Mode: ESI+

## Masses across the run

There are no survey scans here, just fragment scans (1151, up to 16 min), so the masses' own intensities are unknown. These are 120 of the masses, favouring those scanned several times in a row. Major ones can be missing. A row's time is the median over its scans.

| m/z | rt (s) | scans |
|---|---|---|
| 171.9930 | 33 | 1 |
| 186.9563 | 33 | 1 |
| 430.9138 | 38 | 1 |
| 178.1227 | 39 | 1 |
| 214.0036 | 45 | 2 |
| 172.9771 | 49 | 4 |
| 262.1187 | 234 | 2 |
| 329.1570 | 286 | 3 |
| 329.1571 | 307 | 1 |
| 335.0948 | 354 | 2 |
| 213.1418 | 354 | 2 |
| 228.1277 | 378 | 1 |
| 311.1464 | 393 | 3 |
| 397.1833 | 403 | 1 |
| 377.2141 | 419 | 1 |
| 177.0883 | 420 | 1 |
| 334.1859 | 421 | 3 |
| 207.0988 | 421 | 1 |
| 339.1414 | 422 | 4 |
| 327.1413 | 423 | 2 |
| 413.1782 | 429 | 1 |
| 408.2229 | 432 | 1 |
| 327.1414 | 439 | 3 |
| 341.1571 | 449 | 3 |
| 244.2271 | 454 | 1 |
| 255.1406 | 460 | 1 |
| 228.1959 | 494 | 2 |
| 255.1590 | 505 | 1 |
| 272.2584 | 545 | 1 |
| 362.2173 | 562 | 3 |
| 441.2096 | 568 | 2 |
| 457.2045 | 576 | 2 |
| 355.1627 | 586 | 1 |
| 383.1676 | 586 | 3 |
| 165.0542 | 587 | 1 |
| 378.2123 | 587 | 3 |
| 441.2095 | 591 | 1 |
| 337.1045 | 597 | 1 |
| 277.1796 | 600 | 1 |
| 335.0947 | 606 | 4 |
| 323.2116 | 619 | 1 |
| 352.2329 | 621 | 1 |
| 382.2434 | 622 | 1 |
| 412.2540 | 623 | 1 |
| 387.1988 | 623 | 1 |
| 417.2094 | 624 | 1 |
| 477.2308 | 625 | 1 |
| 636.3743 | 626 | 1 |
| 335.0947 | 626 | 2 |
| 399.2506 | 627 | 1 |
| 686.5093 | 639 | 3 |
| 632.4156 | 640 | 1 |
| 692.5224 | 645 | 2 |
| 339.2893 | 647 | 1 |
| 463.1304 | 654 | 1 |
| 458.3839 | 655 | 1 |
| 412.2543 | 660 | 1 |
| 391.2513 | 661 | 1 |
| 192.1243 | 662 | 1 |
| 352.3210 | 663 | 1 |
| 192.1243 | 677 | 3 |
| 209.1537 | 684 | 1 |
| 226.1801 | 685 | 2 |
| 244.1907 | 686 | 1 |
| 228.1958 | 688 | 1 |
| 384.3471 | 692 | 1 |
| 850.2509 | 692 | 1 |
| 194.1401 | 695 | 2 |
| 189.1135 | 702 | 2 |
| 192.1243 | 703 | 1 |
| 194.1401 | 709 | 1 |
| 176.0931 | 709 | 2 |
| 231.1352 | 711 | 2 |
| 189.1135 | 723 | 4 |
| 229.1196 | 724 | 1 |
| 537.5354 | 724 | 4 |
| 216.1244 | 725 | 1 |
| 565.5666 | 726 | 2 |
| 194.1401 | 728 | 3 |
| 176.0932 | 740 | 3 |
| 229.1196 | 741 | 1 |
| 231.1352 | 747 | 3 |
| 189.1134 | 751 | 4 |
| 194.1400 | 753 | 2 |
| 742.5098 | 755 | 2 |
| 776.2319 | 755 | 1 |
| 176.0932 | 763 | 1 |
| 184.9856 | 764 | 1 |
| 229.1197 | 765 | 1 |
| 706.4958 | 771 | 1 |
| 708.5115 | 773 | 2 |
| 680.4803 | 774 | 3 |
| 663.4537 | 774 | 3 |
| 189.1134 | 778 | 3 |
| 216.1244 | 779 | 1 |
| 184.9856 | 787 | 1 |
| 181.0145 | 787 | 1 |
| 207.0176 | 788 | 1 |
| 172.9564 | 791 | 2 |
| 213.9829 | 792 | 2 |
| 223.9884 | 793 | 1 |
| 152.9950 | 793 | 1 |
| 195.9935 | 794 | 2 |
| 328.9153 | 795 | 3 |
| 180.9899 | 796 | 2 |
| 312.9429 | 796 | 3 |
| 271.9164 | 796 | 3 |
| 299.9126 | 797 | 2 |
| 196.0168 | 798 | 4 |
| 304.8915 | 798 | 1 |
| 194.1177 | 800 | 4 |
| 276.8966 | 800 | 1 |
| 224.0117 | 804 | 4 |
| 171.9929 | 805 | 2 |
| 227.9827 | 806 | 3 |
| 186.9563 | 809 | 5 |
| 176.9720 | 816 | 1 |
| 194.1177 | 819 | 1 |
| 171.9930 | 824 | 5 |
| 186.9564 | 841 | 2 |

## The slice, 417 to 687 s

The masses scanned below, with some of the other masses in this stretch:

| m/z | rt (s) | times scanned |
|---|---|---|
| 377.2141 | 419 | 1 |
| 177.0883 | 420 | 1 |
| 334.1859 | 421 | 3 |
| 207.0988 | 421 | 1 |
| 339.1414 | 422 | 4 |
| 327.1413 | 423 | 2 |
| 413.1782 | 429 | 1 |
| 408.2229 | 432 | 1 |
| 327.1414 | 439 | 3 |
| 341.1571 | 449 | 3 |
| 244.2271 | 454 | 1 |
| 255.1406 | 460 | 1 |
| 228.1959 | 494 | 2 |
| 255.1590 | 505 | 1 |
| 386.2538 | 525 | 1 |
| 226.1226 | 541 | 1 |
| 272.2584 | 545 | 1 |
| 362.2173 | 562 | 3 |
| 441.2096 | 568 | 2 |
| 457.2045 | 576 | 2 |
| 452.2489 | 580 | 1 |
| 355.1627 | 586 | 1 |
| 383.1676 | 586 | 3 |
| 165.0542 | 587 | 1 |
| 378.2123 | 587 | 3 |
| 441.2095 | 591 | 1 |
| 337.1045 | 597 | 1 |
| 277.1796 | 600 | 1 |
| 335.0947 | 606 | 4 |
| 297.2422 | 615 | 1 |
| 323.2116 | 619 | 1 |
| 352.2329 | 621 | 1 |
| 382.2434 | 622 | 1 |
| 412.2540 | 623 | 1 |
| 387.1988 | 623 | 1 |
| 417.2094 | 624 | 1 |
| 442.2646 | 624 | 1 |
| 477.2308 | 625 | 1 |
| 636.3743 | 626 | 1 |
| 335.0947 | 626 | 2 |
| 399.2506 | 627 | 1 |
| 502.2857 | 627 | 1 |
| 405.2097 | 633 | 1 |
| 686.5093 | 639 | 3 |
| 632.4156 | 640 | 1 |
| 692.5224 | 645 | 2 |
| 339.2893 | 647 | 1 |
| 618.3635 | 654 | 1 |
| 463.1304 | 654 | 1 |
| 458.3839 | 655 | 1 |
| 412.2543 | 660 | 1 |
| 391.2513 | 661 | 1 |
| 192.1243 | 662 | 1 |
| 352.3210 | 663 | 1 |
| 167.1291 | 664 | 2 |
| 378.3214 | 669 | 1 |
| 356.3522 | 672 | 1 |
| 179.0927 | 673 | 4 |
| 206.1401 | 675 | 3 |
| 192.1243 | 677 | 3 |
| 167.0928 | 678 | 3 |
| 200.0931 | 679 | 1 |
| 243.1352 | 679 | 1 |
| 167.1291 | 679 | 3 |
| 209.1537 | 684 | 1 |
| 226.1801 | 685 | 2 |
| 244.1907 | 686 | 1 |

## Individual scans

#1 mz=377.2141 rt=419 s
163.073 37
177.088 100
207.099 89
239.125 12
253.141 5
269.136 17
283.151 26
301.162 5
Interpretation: Level 2: C14H28N6O6 | [M+H]+ | n1c(N(COC)COC)nc(N(CO)COC)nc1N(COC)COC.
Peak formulas, by exact mass: 283.151 C11H19N6O3+; 253.141 C9H21N2O6+ (C5H8N4 lost); 239.125 C8H19N2O6+ (C6H10N4 lost)

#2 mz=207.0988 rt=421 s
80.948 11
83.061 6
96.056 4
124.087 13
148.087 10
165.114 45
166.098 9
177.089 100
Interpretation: Ion formula C8H11N6O+; adduct and structure open. May be an in-source fragment. Confidence 0.92.
Peak formulas, by exact mass: 177.089 C7H9N6+ (CH2O lost); 124.087 C6H10N3+ (C2HN3O lost); 96.056 C4H6N3+ (C4H5N3O lost); 83.061 C4H7N2+ (C4H4N4O lost)

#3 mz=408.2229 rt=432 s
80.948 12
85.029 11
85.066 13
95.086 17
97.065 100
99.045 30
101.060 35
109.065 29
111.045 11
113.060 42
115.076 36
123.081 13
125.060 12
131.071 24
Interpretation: Likely formula C18H30O9 ([M+NH4]+, ion C18H34NO9+). Confidence 0.93.
Peak formulas, by exact mass: 131.071 C6H11O3+; 125.060 C7H9O2+; 123.081 C8H11O+; 115.076 C6H11O2+; 113.060 C6H9O2+; 111.045 C6H7O2+; 109.065 C7H9O+; 101.060 C5H9O2+; 99.045 C5H7O2+; 97.065 C6H9O+; 95.086 C7H11+; 85.066 C5H9O+; 85.029 C4H5O2+

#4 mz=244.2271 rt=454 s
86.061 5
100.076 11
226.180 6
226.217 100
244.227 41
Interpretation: Likely formula C14H29NO2 ([M+H]+, ion C14H30NO2+). Confidence 0.85.
Peak formulas, by exact mass: 244.227 C14H30NO2+ (precursor); 226.217 C14H28NO+ (H2O lost); 100.076 C5H10NO+ (C9H20O lost); 86.061 C4H8NO+ (C10H22O lost)

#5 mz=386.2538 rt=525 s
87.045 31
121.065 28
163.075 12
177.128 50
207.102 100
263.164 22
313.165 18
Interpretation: Ion formula C20H36NO6+; adduct and structure open. Confidence 1.00.
Peak formulas, by exact mass: 313.165 C16H25O6+ (C4H11N lost); 207.102 C12H15O3+; 177.128 C12H17O+; 163.075 C10H11O2+; 121.065 C8H9O+; 87.045 C4H7O2+

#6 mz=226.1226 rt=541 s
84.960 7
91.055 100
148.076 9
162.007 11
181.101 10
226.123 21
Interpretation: Ion formula C15H16NO+; adduct and structure open. Confidence 1.00.
Peak formulas, by exact mass: 226.123 C15H16NO+ (precursor); 181.101 C14H13+ (CH3NO lost); 148.076 C9H10NO+ (C6H6 lost); 91.055 C7H7+ (C8H9NO lost)

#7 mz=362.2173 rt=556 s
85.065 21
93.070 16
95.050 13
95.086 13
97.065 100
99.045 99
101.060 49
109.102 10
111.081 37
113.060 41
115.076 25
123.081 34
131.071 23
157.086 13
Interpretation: Ion formula C17H32NO7+; adduct and structure open. Confidence 0.97.
Peak formulas, by exact mass: 157.086 C8H13O3+; 131.071 C6H11O3+; 123.081 C8H11O+; 115.076 C6H11O2+; 113.060 C6H9O2+; 111.081 C7H11O+; 109.102 C8H13+; 101.060 C5H9O2+; 99.045 C5H7O2+; 97.065 C6H9O+; 95.086 C7H11+; 95.050 C6H7O+; 93.070 C7H9+; 85.065 C5H9O+

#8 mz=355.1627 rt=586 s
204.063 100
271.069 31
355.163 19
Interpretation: [M+Na]+ of Isoxaben (C18H24N2O4); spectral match. C(=O)(Nc1cc(C(C)(CC)CC)no1)c1c(OC)cccc1OC.
Peak formulas, by exact mass: 355.163 C18H24N2NaO4+ (precursor); 271.069 C12H12N2NaO4+ (C6H12 lost); 204.063 C9H11NNaO3+ (C9H13NO lost)

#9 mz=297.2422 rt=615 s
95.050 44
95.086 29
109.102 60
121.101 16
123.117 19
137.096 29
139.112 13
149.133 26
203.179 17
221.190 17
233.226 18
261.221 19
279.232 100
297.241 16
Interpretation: Likely formula C18H32O3 ([M+H]+, ion C18H33O3+). Confidence 0.75.
Peak formulas, by exact mass: 297.241 C18H33O3+ (precursor); 279.232 C18H31O2+ (H2O lost); 233.226 C17H29+ (CH2O2 + H2O lost); 221.190 C15H25O+ (C3H8O2 lost); 203.179 C15H23+; 149.133 C11H17+ (C7H16O3 lost); 139.112 C9H15O+ (C9H18O2 lost); 137.096 C9H13O+ (C9H20O2 lost); 123.117 C9H15+ (C9H18O3 lost); 121.101 C9H13+ (C9H20O3 lost); 109.102 C8H13+ (C10H20O3 lost); 95.086 C7H11+; 95.050 C6H7O+

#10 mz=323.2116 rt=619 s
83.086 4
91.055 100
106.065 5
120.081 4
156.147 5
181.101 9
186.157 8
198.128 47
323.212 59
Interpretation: Likely formula C21H26N2O ([M+H]+, ion C21H27N2O+). Confidence 0.97.
Peak formulas, by exact mass: 323.212 C21H27N2O+ (precursor); 198.128 C14H16N+ (C7H11NO lost); 181.101 C14H13+ (C7H14N2O lost); 120.081 C8H10N+; 106.065 C7H8N+; 91.055 C7H7+; 83.086 C6H11+
Candidates for C21H26N2O [M+H]+, with the chance of each: 3-Cyclohexyl-1,1-dibenzylurea, O=C(NC1CCCCC1)N(Cc1ccccc1)Cc1ccccc1: 0.34; none of these: 0.66

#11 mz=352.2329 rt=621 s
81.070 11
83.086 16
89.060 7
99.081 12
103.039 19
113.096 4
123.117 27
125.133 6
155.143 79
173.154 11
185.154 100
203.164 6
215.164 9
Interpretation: Likely formula C16H30O7 ([M+NH4]+, ion C16H34NO7+). Confidence 0.99.
Peak formulas, by exact mass: 215.164 C12H23O3+ (C4H11NO4 lost); 203.164 C11H23O3+ (C5H11NO4 lost); 185.154 C11H21O2+ (C5H13NO5 lost); 173.154 C10H21O2+ (C6H13NO5 lost); 155.143 C10H19O+ (C6H15NO6 lost); 125.133 C9H17+; 123.117 C9H15+; 113.096 C7H13O+; 103.039 C4H7O3+; 99.081 C6H11O+; 89.060 C4H9O2+; 83.086 C6H11+; 81.070 C6H9+

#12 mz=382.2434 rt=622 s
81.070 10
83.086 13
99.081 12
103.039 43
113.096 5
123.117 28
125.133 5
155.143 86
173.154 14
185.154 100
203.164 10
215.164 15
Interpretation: Likely formula C17H32O8 ([M+NH4]+, ion C17H36NO8+). Confidence 0.96.
Peak formulas, by exact mass: 215.164 C12H23O3+ (C5H13NO5 lost); 203.164 C11H23O3+ (C6H13NO5 lost); 185.154 C11H21O2+ (C6H15NO6 lost); 173.154 C10H21O2+; 155.143 C10H19O+; 125.133 C9H17+; 123.117 C9H15+; 113.096 C7H13O+; 103.039 C4H7O3+; 99.081 C6H11O+; 83.086 C6H11+; 81.070 C6H9+

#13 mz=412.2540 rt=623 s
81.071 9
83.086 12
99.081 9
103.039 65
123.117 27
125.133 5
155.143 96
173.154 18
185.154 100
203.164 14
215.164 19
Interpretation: Likely formula C18H34O9 ([M+NH4]+, ion C18H38NO9+). Confidence 0.96.
Peak formulas, by exact mass: 215.164 C12H23O3+ (C6H15NO6 lost); 203.164 C11H23O3+; 185.154 C11H21O2+; 173.154 C10H21O2+; 155.143 C10H19O+; 125.133 C9H17+; 123.117 C9H15+; 103.039 C4H7O3+; 99.081 C6H11O+; 83.086 C6H11+; 81.071 C6H9+

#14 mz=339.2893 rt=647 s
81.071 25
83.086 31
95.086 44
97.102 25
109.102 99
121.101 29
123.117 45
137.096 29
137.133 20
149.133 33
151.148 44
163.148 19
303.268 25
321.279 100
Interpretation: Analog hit: Lactobacillic acid | CCCCCCC1CC1CCCCCCCCCC(=O)O | [M+H]+ | delta +42.0106 | +C2H2O. Likely C21H38O3, observed as [M+H]+. The formula is firmer than the structure.
Peak formulas, by exact mass: 321.279 C21H37O2+ (H2O lost); 163.148 C12H19+ (C9H20O3 lost); 151.148 C11H19+ (C10H20O3 lost); 149.133 C11H17+ (C10H22O3 lost); 137.133 C10H17+; 137.096 C9H13O+; 123.117 C9H15+; 121.101 C9H13+; 109.102 C8H13+; 97.102 C7H13+; 95.086 C7H11+; 83.086 C6H11+; 81.071 C6H9+

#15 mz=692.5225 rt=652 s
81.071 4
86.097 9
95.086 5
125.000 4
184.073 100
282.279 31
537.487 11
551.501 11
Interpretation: Ion formula C37H75NO8P+; adduct and structure open. Confidence 1.00. Likely class: Glycerophospholipids.
Peak formulas, by exact mass: 282.279 C18H36NO+; 184.073 C5H15NO4P+; 125.000 C2H6O4P+; 95.086 C7H11+; 86.097 C5H12N+; 81.071 C6H9+

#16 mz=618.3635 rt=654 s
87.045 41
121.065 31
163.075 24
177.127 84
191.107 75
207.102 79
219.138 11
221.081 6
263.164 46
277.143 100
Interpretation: Likely formula C34H48O9 ([M+NH4]+, ion C34H52NO9+). Confidence 0.93.
Peak formulas, by exact mass: 277.143 C16H21O4+; 263.164 C16H23O3+; 221.081 C12H13O4+; 219.138 C14H19O2+; 207.102 C12H15O3+; 191.107 C12H15O2+; 177.127 C12H17O+; 163.075 C10H11O2+; 121.065 C8H9O+; 87.045 C4H7O2+

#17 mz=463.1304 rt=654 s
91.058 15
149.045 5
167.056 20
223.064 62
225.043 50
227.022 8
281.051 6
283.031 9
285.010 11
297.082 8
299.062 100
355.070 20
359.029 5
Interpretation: Likely siloxane background ion. Confidence 0.92.

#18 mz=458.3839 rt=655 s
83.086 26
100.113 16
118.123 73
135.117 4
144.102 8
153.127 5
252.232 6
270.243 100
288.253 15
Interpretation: Likely formula C26H51NO5 ([M+H]+, ion C26H52NO5+). Confidence 0.99. Likely class: Fatty Acyls.
Peak formulas, by exact mass: 288.253 C16H34NO3+ (C10H18O2 lost); 270.243 C16H32NO2+ (C10H20O3 lost); 252.232 C16H30NO+; 153.127 C10H17O+; 144.102 C7H14NO2+; 135.117 C10H15+; 118.123 C6H16NO+; 100.113 C6H14N+; 83.086 C6H11+

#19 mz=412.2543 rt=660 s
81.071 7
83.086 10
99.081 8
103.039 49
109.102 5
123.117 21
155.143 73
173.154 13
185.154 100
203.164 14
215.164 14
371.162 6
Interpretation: Likely formula C18H34O9 ([M+NH4]+, ion C18H38NO9+). Confidence 0.96.
Peak formulas, by exact mass: 215.164 C12H23O3+ (C6H15NO6 lost); 203.164 C11H23O3+; 185.154 C11H21O2+; 173.154 C10H21O2+; 155.143 C10H19O+; 123.117 C9H15+; 109.102 C8H13+; 103.039 C4H7O3+; 99.081 C6H11O+; 83.086 C6H11+; 81.071 C6H9+

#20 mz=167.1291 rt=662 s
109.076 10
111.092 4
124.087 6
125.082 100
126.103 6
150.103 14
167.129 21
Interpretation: Likely formula C8H14N4 ([M+H]+, ion C8H15N4+). Confidence 0.89.
Peak formulas, by exact mass: 167.129 C8H15N4+ (precursor); 150.103 C8H12N3+ (NH3 lost); 126.103 C6H12N3+ (C2H3N lost); 125.082 C5H9N4+ (C3H6 lost); 124.087 C6H10N3+ (C2H5N lost); 111.092 C6H11N2+ (C2H4N2 lost); 109.076 C6H9N2+ (C2H6N2 lost)

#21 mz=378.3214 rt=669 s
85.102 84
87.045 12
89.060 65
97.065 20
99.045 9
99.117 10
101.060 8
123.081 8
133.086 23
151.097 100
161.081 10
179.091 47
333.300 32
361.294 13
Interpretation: Likely formula C20H40O5 ([M+NH4]+, ion C20H44NO5+). Confidence 0.90.
Peak formulas, by exact mass: 333.300 C19H41O4+ (CH3NO lost); 179.091 C7H15O5+ (C13H29N lost); 161.081 C7H13O4+; 151.097 C6H15O4+; 123.081 C8H11O+; 101.060 C5H9O2+; 99.117 C7H15+; 99.045 C5H7O2+; 97.065 C6H9O+; 87.045 C4H7O2+; 85.102 C6H13+

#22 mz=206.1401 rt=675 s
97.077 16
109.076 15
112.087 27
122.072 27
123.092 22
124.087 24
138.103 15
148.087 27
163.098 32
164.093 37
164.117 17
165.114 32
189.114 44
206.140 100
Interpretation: Ion formula C10H16N5+; adduct and structure open. Confidence 0.97.
Peak formulas, by exact mass: 206.140 C10H16N5+ (precursor); 189.114 C10H13N4+ (NH3 lost); 165.114 C8H13N4+ (C2H3N lost); 164.093 C7H10N5+ (C3H6 lost); 163.098 C8H11N4+ (C2H5N lost); 148.087 C8H10N3+ (C2H6N2 lost); 138.103 C7H12N3+ (C3H4N2 lost); 124.087 C6H10N3+ (C4H6N2 lost); 123.092 C7H11N2+ (C3H5N3 lost); 122.072 C6H8N3+ (C4H8N2 lost); 112.087 C5H10N3+ (C5H6N2 lost); 109.076 C6H9N2+ (C4H7N3 lost); 97.077 C5H9N2+ (C5H7N3 lost)

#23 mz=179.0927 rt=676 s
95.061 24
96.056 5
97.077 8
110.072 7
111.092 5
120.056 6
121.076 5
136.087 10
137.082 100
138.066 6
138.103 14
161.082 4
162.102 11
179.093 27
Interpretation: Ion formula C8H11N4O+; adduct and structure open. Confidence 0.96.
Peak formulas, by exact mass: 179.093 C8H11N4O+ (precursor); 161.082 C8H9N4+ (H2O lost); 138.066 C6H8N3O+ (C2H3N lost); 137.082 C6H9N4+ (C2H2O lost); 136.087 C7H10N3+ (HNCO lost); 121.076 C7H9N2+ (CH2N2O lost); 120.056 C6H6N3+ (C2H5NO lost); 111.092 C6H11N2+ (C2N2O lost); 110.072 C5H8N3+ (C3H3NO lost); 97.077 C5H9N2+ (C3H2N2O lost); 96.056 C4H6N3+ (C4H5NO lost); 95.061 C5H7N2+ (C3H4N2O lost)

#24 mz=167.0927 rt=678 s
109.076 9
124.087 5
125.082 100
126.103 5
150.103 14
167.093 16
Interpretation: Likely formula C7H10N4O ([M+H]+, ion C7H11N4O+). Confidence 0.94.
Peak formulas, by exact mass: 167.093 C7H11N4O+ (precursor); 125.082 C5H9N4+ (C2H2O lost); 124.087 C6H10N3+ (HNCO lost); 109.076 C6H9N2+ (CH2N2O lost)
Candidates for C7H10N4O [M+H]+, with the chance of each: CC(=O)Nc1nc(C)nc(C)n1 (in silico): 0.06; CC(=O)Nc1nnc(C)c(C)n1 (in silico): 0.05; N-[6-(methylamino)pyrimidin-4-yl]acetamide, CNc1cc(NC(C)=O)ncn1: 0.04; none of these: 0.85

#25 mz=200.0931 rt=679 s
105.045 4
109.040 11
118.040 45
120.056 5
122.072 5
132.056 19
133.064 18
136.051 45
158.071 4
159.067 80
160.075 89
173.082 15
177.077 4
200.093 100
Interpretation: Ion formula C10H10N5+; adduct and structure open. Confidence 0.93.
Peak formulas, by exact mass: 200.093 C10H10N5+ (precursor); 173.082 C9H9N4+ (HCN lost); 160.075 C8H8N4+•; 159.067 C8H7N4+ (C2H3N lost); 158.071 C9H8N3+ (CH2N2 lost); 133.064 C7H7N3+•; 132.056 C7H6N3+ (C3H4N2 lost); 122.072 C6H8N3+ (C4H2N2 lost); 120.056 C6H6N3+ (C4H4N2 lost); 118.040 C6H4N3+ (C4H6N2 lost); 105.045 C6H5N2+ (C4H5N3 lost)

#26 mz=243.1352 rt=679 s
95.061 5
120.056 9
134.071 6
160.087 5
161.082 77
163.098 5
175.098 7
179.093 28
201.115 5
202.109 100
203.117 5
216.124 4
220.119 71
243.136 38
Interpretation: Ion formula C12H15N6+; adduct and structure open. Another ion of the same compound would help confirm this. Confidence 0.97.
Peak formulas, by exact mass: 243.136 C12H15N6+ (precursor); 216.124 C11H14N5+ (HCN lost); 202.109 C10H12N5+ (C2H3N lost); 201.115 C11H13N4+ (CH2N2 lost); 175.098 C9H11N4+ (C3H4N2 lost); 163.098 C8H11N4+ (C4H4N2 lost); 161.082 C8H9N4+ (C4H6N2 lost); 160.087 C9H10N3+ (C3H5N3 lost); 134.071 C7H8N3+ (C5H7N3 lost); 120.056 C6H6N3+ (C6H9N3 lost); 95.061 C5H7N2+ (C7H8N4 lost)

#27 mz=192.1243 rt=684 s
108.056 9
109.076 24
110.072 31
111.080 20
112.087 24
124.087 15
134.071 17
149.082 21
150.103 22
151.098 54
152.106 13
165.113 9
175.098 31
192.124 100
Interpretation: Ion formula C9H14N5+; adduct and structure open. Confidence 1.00.
Peak formulas, by exact mass: 192.124 C9H14N5+ (precursor); 175.098 C9H11N4+ (NH3 lost); 165.113 C8H13N4+ (HCN lost); 152.106 C7H12N4+•; 151.098 C7H11N4+ (C2H3N lost); 150.103 C8H12N3+ (CH2N2 lost); 149.082 C7H9N4+ (C2H5N lost); 134.071 C7H8N3+ (C2H6N2 lost); 124.087 C6H10N3+ (C3H4N2 lost); 112.087 C5H10N3+ (C4H4N2 lost); 110.072 C5H8N3+ (C4H6N2 lost); 109.076 C6H9N2+ (C3H5N3 lost); 108.056 C5H6N3+ (C4H8N2 lost)

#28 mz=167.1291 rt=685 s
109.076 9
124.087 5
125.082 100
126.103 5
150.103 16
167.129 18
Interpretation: Likely formula C8H14N4 ([M+H]+, ion C8H15N4+). Confidence 0.89.
Peak formulas, by exact mass: 167.129 C8H15N4+ (precursor); 150.103 C8H12N3+ (NH3 lost); 126.103 C6H12N3+ (C2H3N lost); 125.082 C5H9N4+ (C3H6 lost); 124.087 C6H10N3+ (C2H5N lost); 109.076 C6H9N2+ (C2H6N2 lost)

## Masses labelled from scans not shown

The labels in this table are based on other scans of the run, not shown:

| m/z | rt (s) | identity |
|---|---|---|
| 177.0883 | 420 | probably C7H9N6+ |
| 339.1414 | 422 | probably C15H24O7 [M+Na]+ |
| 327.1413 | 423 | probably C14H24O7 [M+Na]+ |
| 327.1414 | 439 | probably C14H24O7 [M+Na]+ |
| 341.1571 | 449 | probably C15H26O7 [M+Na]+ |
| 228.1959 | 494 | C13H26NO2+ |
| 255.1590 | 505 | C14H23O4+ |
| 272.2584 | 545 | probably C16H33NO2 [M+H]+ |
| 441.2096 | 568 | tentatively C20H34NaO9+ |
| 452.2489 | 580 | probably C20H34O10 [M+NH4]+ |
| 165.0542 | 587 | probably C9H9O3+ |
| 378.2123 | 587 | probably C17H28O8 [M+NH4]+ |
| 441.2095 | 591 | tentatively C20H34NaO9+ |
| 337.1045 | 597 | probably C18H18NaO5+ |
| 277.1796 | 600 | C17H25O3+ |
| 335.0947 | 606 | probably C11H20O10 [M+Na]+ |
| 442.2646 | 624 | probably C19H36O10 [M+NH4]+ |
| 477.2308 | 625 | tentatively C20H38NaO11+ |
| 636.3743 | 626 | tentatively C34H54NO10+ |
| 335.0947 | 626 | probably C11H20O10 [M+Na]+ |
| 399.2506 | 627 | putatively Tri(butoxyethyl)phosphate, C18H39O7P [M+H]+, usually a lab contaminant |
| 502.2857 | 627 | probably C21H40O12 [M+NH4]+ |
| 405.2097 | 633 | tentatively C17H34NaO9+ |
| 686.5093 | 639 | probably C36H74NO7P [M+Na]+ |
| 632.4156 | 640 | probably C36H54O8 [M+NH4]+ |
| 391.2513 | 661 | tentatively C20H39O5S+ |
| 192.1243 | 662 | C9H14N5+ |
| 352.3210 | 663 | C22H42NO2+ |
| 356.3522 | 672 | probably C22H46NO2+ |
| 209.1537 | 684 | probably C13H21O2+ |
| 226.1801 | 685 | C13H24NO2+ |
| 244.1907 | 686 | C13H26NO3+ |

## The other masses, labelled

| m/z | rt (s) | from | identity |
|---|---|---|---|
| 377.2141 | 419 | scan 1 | putatively COCN(CO)c1nc(N(COC)COC)nc(N(COC)COC)n1, C14H28N6O6 [M+H]+, usually a lab contaminant |
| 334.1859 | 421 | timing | probably [M+NH4]+ of the molecule that gives 339.1414 (C15H24O7) |
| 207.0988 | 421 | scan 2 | probably C8H11N6O+ |
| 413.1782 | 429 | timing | probably [M+Na]+ of the molecule that gives 408.2229 (C18H30O9) |
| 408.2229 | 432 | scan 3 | probably C18H30O9 [M+NH4]+ |
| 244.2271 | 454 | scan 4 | probably C14H29NO2 [M+H]+ |
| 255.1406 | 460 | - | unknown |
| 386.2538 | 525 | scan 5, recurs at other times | C20H36NO6+ (perhaps background, or a peak's tail) |
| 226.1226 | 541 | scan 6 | C15H16NO+ |
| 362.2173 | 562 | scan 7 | C17H32NO7+ |
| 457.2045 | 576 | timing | probably [M+Na]+ of the molecule that gives 452.2489 (C20H34O10) |
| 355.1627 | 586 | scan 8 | putatively Isoxaben, C18H24N2O4 [M+Na]+ |
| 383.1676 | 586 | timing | probably [M+Na]+ of the molecule that gives 378.2123 (C17H28O8) |
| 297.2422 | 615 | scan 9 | probably C18H32O3 [M+H]+ |
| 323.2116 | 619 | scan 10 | probably C21H26N2O [M+H]+ |
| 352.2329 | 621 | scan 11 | probably C16H30O7 [M+NH4]+ |
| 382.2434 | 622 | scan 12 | probably C17H32O8 [M+NH4]+ |
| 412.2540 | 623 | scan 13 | probably C18H34O9 [M+NH4]+ |
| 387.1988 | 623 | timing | probably [M+Na]+ of the molecule that gives 382.2434 (C17H32O8) |
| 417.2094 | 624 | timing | probably [M+Na]+ of the molecule that gives 412.2540 (C18H34O9) |
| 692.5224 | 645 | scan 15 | C37H75NO8P+ |
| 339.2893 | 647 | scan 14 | probably C21H38O3 [M+H]+ |
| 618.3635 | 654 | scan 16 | probably C34H48O9 [M+NH4]+ |
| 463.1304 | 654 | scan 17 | probably a siloxane background ion |
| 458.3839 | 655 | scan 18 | probably C26H51NO5 [M+H]+ |
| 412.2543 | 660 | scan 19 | probably C18H34O9 [M+NH4]+ |
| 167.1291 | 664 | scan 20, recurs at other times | probably C8H14N4 [M+H]+ (perhaps background, or a peak's tail) |
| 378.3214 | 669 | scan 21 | probably C20H40O5 [M+NH4]+ |
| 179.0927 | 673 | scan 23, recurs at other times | C8H11N4O+ (perhaps background, or a peak's tail) |
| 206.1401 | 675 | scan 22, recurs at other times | C10H16N5+ (perhaps background, or a peak's tail) |
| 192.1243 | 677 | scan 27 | C9H14N5+ |
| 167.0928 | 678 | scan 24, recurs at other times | probably C7H10N4O [M+H]+ (perhaps background, or a peak's tail) |
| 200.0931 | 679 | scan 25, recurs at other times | C10H10N5+ (perhaps background, or a peak's tail) |
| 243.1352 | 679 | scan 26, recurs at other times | probably C12H15N6+ (perhaps background, or a peak's tail) |
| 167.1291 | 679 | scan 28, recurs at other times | probably C8H14N4 [M+H]+ (perhaps background, or a peak's tail) |

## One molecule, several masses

- At 422 s, 2 masses probably come from one molecule, C15H24O7: 339.1414 [M+Na]+ and 334.1859 [M+NH4]+.
- At 432 s, 2 masses probably come from one molecule, C18H30O9: 408.2229 [M+NH4]+ and 413.1782 [M+Na]+.
- At 580 s, 2 masses probably come from one molecule, C20H34O10: 452.2489 [M+NH4]+ and 457.2045 [M+Na]+.
- At 587 s, 2 masses probably come from one molecule, C17H28O8: 378.2123 [M+NH4]+ and 383.1676 [M+Na]+.
- At 622 s, 2 masses probably come from one molecule, C17H32O8: 382.2434 [M+NH4]+ and 387.1988 [M+Na]+.
- At 623 s, 2 masses probably come from one molecule, C18H34O9: 412.2540 [M+NH4]+ and 417.2094 [M+Na]+.